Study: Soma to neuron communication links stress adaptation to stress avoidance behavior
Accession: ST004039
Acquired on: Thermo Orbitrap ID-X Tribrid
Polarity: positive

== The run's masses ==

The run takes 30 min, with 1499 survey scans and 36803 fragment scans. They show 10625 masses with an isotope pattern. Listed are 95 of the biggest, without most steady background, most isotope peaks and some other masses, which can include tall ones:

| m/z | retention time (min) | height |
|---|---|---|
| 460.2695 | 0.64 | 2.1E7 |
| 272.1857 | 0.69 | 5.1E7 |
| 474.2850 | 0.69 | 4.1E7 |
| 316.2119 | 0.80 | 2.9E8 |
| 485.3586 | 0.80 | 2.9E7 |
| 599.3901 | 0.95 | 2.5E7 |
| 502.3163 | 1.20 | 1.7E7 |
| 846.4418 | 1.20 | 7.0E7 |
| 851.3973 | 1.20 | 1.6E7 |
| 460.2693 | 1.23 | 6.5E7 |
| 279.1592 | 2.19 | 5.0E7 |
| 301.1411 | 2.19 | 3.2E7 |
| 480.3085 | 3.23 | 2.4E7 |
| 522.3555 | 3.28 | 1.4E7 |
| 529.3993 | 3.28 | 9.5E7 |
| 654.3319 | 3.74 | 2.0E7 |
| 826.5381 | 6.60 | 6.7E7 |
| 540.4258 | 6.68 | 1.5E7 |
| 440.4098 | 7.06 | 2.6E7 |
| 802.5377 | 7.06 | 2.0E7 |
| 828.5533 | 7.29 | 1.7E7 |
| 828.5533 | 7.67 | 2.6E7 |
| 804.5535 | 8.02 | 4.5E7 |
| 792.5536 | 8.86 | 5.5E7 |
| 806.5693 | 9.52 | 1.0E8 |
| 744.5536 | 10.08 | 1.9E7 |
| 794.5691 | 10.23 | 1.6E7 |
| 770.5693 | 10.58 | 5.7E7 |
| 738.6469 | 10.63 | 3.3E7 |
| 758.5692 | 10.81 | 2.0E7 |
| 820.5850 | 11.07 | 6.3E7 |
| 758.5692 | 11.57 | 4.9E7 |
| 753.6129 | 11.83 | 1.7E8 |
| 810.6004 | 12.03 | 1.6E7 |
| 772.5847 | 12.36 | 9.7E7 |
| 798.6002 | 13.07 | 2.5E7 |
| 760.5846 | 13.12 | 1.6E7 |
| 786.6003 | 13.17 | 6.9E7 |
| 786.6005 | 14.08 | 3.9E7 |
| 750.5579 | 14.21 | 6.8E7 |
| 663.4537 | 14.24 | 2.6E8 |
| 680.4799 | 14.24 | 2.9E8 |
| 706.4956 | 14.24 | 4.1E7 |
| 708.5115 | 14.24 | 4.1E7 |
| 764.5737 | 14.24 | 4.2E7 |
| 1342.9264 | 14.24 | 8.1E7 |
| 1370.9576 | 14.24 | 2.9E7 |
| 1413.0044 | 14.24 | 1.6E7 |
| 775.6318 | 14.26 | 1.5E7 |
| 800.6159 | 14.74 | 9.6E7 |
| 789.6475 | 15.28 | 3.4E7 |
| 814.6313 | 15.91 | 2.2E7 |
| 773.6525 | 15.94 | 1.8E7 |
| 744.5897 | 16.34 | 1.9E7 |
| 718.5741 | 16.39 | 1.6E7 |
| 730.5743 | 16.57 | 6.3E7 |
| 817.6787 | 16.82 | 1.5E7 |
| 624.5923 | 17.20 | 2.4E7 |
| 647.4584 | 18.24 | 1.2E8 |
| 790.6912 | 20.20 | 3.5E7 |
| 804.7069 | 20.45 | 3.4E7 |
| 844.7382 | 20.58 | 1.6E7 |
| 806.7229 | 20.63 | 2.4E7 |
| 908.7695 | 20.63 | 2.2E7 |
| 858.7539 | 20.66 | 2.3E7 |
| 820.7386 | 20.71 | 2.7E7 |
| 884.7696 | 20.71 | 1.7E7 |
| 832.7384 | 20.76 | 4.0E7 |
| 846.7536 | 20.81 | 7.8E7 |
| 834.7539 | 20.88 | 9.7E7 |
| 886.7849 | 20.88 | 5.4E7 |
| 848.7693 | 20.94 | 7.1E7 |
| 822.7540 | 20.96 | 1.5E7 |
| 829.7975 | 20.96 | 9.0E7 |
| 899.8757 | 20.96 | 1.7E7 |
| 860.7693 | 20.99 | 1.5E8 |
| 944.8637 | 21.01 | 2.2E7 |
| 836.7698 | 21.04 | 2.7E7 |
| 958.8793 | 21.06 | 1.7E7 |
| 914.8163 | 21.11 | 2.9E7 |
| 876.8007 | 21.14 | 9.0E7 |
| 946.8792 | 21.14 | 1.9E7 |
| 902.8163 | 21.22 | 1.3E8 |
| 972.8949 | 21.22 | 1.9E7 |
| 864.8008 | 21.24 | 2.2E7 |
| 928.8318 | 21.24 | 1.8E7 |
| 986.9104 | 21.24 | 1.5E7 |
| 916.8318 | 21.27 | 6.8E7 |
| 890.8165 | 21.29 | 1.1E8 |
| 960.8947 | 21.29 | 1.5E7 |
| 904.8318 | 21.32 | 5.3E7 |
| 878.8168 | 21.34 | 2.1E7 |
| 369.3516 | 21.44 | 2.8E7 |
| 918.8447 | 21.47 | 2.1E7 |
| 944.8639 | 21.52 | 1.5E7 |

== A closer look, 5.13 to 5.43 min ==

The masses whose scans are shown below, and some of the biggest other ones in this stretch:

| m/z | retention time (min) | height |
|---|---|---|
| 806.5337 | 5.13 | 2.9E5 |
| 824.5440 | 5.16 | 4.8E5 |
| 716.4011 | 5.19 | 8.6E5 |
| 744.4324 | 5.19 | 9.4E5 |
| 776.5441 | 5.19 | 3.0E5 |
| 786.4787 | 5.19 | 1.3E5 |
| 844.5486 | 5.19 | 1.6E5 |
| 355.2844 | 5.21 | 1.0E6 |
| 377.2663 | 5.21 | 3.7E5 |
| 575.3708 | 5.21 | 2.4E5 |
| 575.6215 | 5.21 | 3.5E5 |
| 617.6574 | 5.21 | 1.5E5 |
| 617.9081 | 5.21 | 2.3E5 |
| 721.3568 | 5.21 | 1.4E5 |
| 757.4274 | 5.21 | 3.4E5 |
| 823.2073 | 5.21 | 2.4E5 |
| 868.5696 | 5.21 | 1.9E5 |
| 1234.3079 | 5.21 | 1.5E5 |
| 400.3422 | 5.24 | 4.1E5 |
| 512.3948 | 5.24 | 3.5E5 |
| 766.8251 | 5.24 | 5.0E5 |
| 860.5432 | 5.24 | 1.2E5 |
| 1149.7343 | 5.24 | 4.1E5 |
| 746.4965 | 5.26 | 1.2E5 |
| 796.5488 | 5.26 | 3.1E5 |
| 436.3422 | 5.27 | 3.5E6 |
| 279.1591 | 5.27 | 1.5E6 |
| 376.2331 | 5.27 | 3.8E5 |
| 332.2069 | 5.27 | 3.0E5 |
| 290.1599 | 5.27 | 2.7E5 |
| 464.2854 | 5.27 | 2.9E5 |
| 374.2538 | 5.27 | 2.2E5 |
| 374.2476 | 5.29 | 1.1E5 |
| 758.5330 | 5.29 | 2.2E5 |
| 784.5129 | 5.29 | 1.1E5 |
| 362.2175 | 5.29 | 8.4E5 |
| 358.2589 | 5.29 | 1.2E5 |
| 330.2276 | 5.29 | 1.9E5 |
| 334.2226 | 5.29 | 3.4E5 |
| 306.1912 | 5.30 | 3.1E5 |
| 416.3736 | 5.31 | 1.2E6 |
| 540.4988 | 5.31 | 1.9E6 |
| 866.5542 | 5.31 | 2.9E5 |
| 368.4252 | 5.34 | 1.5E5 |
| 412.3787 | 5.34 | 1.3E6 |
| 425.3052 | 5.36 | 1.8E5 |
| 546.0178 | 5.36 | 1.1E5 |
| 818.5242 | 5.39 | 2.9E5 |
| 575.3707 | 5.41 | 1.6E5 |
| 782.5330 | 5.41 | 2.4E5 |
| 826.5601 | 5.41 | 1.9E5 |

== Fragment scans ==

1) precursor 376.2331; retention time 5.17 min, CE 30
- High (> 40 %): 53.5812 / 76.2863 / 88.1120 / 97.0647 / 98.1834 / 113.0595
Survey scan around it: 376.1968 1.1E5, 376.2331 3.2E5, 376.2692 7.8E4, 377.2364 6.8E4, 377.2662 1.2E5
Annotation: Ion formula probably C18H34NO7+. This scan alone may not settle the call. Estimated probability 0.74.
Peaks:
  88.1120 C5H14N+
  97.0647 C6H9O+
  113.0595 C6H9O2+

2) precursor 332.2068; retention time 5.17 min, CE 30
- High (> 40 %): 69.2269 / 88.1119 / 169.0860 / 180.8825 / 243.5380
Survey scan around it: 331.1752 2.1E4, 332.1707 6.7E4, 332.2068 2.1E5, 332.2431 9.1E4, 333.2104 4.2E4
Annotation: The ion is C16H30NO6+. This scan alone may not settle the call. Estimated probability 0.90.
Peaks:
  88.1119 C5H14N+
  169.0860 C9H13O3+

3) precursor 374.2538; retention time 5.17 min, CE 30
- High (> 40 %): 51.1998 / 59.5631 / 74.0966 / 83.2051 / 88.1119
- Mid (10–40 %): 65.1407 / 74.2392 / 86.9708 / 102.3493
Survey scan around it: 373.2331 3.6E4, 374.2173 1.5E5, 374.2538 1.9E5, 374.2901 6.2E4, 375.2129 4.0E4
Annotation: Ion formula probably C19H36NO6+. This scan alone may not settle the call. Some main peaks are unassigned, so the spectrum may be mixed. The spectrum may be mixed.

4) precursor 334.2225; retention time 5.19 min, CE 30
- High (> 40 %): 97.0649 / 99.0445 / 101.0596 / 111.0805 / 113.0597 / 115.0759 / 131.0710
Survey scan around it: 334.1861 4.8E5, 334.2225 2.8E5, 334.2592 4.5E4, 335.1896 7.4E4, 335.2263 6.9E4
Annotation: Likely formula C16H28O6 ([M+NH4]+, ion C16H32NO6+). Estimated probability 0.76. The spectrum may be mixed.
Peaks:
  97.0649 C6H9O+
  99.0445 C5H7O2+
  101.0596 C5H9O2+
  111.0805 C7H11O+
  113.0597 C6H9O2+
  115.0759 C6H11O2+
  131.0710 C6H11O3+

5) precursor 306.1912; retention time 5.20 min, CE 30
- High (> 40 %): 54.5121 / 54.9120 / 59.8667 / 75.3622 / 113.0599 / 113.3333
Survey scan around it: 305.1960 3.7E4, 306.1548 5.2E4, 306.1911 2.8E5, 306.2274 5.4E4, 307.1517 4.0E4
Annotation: The ion is C14H28NO6+. This scan alone may not settle the call. Some main peaks are unassigned, so the spectrum may be mixed.

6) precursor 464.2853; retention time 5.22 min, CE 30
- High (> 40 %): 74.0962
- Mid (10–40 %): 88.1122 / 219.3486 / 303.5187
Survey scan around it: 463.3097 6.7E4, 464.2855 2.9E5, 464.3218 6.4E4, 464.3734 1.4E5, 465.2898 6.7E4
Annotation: Ion formula probably C22H42NO9+. Another ion of the same compound would help confirm this. Estimated probability 0.86.
Peaks:
  74.0962 C4H12N+
  88.1122 C5H14N+

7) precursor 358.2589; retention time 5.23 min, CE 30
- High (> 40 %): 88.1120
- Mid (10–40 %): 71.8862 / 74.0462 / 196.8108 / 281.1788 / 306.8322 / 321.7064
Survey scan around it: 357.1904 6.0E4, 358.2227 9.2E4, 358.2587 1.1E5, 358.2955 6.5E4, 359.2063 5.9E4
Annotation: Ion formula probably C19H36NO5+. Another ion of the same compound would help confirm this. Some main peaks are unassigned, so the spectrum may be mixed. The spectrum may be mixed.

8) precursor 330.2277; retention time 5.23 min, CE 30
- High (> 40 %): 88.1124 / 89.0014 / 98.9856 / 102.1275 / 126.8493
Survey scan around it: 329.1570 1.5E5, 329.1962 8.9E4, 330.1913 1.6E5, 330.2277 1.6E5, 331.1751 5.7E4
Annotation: The ion is C17H32NO5+. This scan alone may not settle the call. Estimated probability 0.94. The spectrum may be mixed.
Peaks:
  88.1124 C5H14N+
  102.1275 C6H16N+

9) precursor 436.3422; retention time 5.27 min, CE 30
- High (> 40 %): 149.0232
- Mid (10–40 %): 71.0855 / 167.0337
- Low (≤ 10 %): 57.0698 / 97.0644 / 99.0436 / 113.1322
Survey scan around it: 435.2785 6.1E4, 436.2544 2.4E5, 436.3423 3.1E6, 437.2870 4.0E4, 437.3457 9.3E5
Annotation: Likely formula C26H42O4 ([M+NH4]+, ion C26H46NO4+). Estimated probability 0.97. Likely class: Benzene and substituted derivatives.
Peaks:
  57.0698 C4H9+
  71.0855 C5H11+
  149.0232 C8H5O3+
  167.0337 C8H7O4+

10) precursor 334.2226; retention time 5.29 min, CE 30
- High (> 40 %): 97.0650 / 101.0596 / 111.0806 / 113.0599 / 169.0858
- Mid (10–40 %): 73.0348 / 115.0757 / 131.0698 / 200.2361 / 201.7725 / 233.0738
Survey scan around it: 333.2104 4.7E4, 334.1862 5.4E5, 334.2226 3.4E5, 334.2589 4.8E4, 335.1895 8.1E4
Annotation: The ion is C16H32NO6+. Estimated probability 0.96.
Peaks:
  97.0650 C6H9O+
  101.0596 C5H9O2+
  111.0806 C7H11O+
  113.0599 C6H9O2+
  115.0757 C6H11O2+
  131.0698 C6H11O3+
  169.0858 C9H13O3+
  200.2361 C13H30N+

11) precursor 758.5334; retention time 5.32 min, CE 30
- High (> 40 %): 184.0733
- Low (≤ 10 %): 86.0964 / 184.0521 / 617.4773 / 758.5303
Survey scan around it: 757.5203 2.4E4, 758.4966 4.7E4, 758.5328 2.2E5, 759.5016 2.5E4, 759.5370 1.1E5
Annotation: Ion formula probably C41H77NO9P+.
Peaks:
  184.0733 C5H15NO4P+
  758.5303 C41H77NO9P+ (precursor)

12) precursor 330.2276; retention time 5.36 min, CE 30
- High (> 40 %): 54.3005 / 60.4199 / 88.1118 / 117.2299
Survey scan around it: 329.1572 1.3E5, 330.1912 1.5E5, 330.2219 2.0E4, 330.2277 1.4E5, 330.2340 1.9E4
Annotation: The ion is C17H32NO5+. This scan alone may not settle the call. Some main peaks are unassigned, so the spectrum may be mixed. The spectrum may be mixed.

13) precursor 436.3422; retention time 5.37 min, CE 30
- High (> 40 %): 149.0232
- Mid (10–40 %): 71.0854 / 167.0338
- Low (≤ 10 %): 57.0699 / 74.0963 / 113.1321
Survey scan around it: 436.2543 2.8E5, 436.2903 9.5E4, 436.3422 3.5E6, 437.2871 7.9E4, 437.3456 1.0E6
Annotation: Likely formula C26H42O4 ([M+NH4]+, ion C26H46NO4+). Estimated probability 0.97. Likely class: Benzene and substituted derivatives.
Peaks:
  57.0699 C4H9+
  71.0854 C5H11+
  149.0232 C8H5O3+
  167.0338 C8H7O4+

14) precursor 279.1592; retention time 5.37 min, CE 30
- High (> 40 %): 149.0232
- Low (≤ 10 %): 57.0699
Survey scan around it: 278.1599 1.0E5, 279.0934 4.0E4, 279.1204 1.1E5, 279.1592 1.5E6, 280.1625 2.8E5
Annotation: Tentatively Dibutyl phthalate, CCCCOC(=O)c1ccccc1C(=O)OCCCC or a related isomer (C16H22O4, [M+H]+). Estimated probability 0.55. Likely class: Benzene and substituted derivatives.
Peaks:
  149.0232 C8H5O3+

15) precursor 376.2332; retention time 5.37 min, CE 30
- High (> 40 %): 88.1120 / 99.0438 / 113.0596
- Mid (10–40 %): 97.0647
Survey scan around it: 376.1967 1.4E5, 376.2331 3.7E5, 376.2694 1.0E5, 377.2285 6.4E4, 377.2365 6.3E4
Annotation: Ion formula probably C18H34NO7+. This scan alone may not settle the call. Estimated probability 0.87.
Peaks:
  88.1120 C5H14N+
  97.0647 C6H9O+
  99.0438 C5H7O2+
  113.0596 C6H9O2+

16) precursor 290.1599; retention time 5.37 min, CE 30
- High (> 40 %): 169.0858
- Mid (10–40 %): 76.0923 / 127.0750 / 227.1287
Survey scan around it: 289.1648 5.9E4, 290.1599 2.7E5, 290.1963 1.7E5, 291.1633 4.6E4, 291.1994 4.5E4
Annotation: Likely formula C13H20O6 ([M+NH4]+, ion C13H24NO6+). This scan alone may not settle the call. Estimated probability 0.79.
Peaks:
  127.0750 C7H11O2+
  169.0858 C9H13O3+

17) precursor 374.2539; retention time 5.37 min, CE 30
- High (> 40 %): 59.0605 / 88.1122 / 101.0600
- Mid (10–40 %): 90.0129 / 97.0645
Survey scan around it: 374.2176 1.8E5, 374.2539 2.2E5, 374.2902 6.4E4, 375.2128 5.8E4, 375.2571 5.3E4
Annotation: Ion formula probably C19H36NO6+. This scan alone may not settle the call. Estimated probability 0.87. The spectrum may be mixed.
Peaks:
  88.1122 C5H14N+
  97.0645 C6H9O+
  101.0600 C5H9O2+

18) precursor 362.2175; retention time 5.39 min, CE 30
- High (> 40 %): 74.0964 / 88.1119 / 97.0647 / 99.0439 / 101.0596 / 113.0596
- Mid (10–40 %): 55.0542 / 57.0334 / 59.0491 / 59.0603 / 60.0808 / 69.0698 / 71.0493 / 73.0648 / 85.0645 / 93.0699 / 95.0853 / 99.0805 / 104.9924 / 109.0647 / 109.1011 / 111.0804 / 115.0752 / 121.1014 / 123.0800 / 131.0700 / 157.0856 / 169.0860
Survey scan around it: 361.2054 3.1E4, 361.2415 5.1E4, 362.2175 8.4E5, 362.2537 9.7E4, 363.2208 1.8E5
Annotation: Ion formula probably C17H32NO7+. Estimated probability 0.59.
Peaks:
  55.0542 C4H7+
  57.0334 C3H5O+
  59.0491 C3H7O+
  69.0698 C5H9+
  71.0493 C4H7O+
  73.0648 C4H9O+
  85.0645 C5H9O+
  93.0699 C7H9+
  95.0853 C7H11+
  97.0647 C6H9O+
  99.0439 C5H7O2+
  99.0805 C6H11O+
  101.0596 C5H9O2+
  109.0647 C7H9O+
  109.1011 C8H13+
  111.0804 C7H11O+
  113.0596 C6H9O2+
  115.0752 C6H11O2+
  121.1014 C9H13+
  123.0800 C8H11O+
  131.0700 C6H11O3+
  157.0856 C8H13O3+
  169.0860 C9H13O3+

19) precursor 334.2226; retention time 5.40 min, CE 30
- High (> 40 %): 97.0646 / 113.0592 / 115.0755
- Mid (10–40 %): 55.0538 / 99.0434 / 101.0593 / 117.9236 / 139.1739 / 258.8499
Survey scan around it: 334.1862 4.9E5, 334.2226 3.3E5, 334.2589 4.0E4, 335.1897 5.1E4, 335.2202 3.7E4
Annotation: Ion formula probably C16H32NO6+. Estimated probability 0.89. The spectrum may be mixed.
Peaks:
  55.0538 C4H7+
  97.0646 C6H9O+
  99.0434 C5H7O2+
  101.0593 C5H9O2+
  113.0592 C6H9O2+
  115.0755 C6H11O2+

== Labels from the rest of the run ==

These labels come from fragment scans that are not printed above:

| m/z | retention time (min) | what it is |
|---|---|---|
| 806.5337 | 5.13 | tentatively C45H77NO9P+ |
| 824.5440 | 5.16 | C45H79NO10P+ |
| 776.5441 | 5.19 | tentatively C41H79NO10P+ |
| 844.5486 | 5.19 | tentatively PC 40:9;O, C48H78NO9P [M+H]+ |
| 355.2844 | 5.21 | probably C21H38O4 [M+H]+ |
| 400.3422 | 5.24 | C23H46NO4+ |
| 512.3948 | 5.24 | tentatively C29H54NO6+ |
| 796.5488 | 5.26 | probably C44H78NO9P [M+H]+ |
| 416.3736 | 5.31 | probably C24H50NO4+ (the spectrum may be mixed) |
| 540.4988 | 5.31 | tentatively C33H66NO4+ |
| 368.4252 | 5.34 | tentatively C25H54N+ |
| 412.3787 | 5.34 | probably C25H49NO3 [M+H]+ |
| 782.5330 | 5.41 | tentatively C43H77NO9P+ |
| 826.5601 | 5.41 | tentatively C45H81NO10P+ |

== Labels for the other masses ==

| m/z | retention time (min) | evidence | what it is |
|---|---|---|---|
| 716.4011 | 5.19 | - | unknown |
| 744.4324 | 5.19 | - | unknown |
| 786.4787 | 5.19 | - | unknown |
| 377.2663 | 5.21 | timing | probably [M+Na]+ of the molecule that gives 355.2844 (C21H38O4) |
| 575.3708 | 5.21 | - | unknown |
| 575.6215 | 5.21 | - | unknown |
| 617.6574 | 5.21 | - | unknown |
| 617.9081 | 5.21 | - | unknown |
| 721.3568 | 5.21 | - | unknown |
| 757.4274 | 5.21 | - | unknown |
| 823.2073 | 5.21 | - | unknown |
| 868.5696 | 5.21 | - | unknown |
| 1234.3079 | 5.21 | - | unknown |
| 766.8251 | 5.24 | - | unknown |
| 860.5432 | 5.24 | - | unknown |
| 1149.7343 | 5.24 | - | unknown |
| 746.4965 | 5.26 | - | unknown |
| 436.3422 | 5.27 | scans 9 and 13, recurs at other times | probably C26H42O4 [M+NH4]+ (perhaps background, or a peak's tail) |
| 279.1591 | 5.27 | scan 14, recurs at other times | tentatively Dibutyl phthalate or an isomer, C16H22O4 [M+H]+, usually a lab contaminant (perhaps background, or a peak's tail) |
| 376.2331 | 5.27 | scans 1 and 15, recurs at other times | tentatively C18H34NO7+ (perhaps background, or a peak's tail) |
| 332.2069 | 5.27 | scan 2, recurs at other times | probably C16H30NO6+ (perhaps background, or a peak's tail) |
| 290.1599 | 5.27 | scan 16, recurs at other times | probably C13H20O6 [M+NH4]+ (perhaps background, or a peak's tail) |
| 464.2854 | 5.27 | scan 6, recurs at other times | tentatively C22H42NO9+ (perhaps background, or a peak's tail) |
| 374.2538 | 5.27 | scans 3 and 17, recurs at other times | tentatively C19H36NO6+ (the spectrum may be mixed) (perhaps background, or a peak's tail) |
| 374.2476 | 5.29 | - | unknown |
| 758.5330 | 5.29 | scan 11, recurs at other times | tentatively C41H77NO9P+ (perhaps background, or a peak's tail) |
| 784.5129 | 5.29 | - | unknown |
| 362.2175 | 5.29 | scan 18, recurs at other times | tentatively C17H32NO7+ (perhaps background, or a peak's tail) |
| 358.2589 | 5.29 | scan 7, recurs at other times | tentatively C19H36NO5+ (the spectrum may be mixed) (perhaps background, or a peak's tail) |
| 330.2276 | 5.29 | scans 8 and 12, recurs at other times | probably C17H32NO5+ (the spectrum may be mixed) (perhaps background, or a peak's tail) |
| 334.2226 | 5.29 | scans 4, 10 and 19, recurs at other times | probably C16H28O6 [M+NH4]+ (the spectrum may be mixed) (perhaps background, or a peak's tail) |
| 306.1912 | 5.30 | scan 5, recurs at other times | probably C14H28NO6+ (the spectrum may be mixed) (perhaps background, or a peak's tail) |
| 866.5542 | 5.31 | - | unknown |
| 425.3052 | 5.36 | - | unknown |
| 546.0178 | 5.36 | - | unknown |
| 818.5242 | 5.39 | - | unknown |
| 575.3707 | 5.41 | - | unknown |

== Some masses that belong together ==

- At 5.21 min, 2 masses probably come from one molecule, C21H38O4: 355.2844 [M+H]+ and 377.2663 [M+Na]+.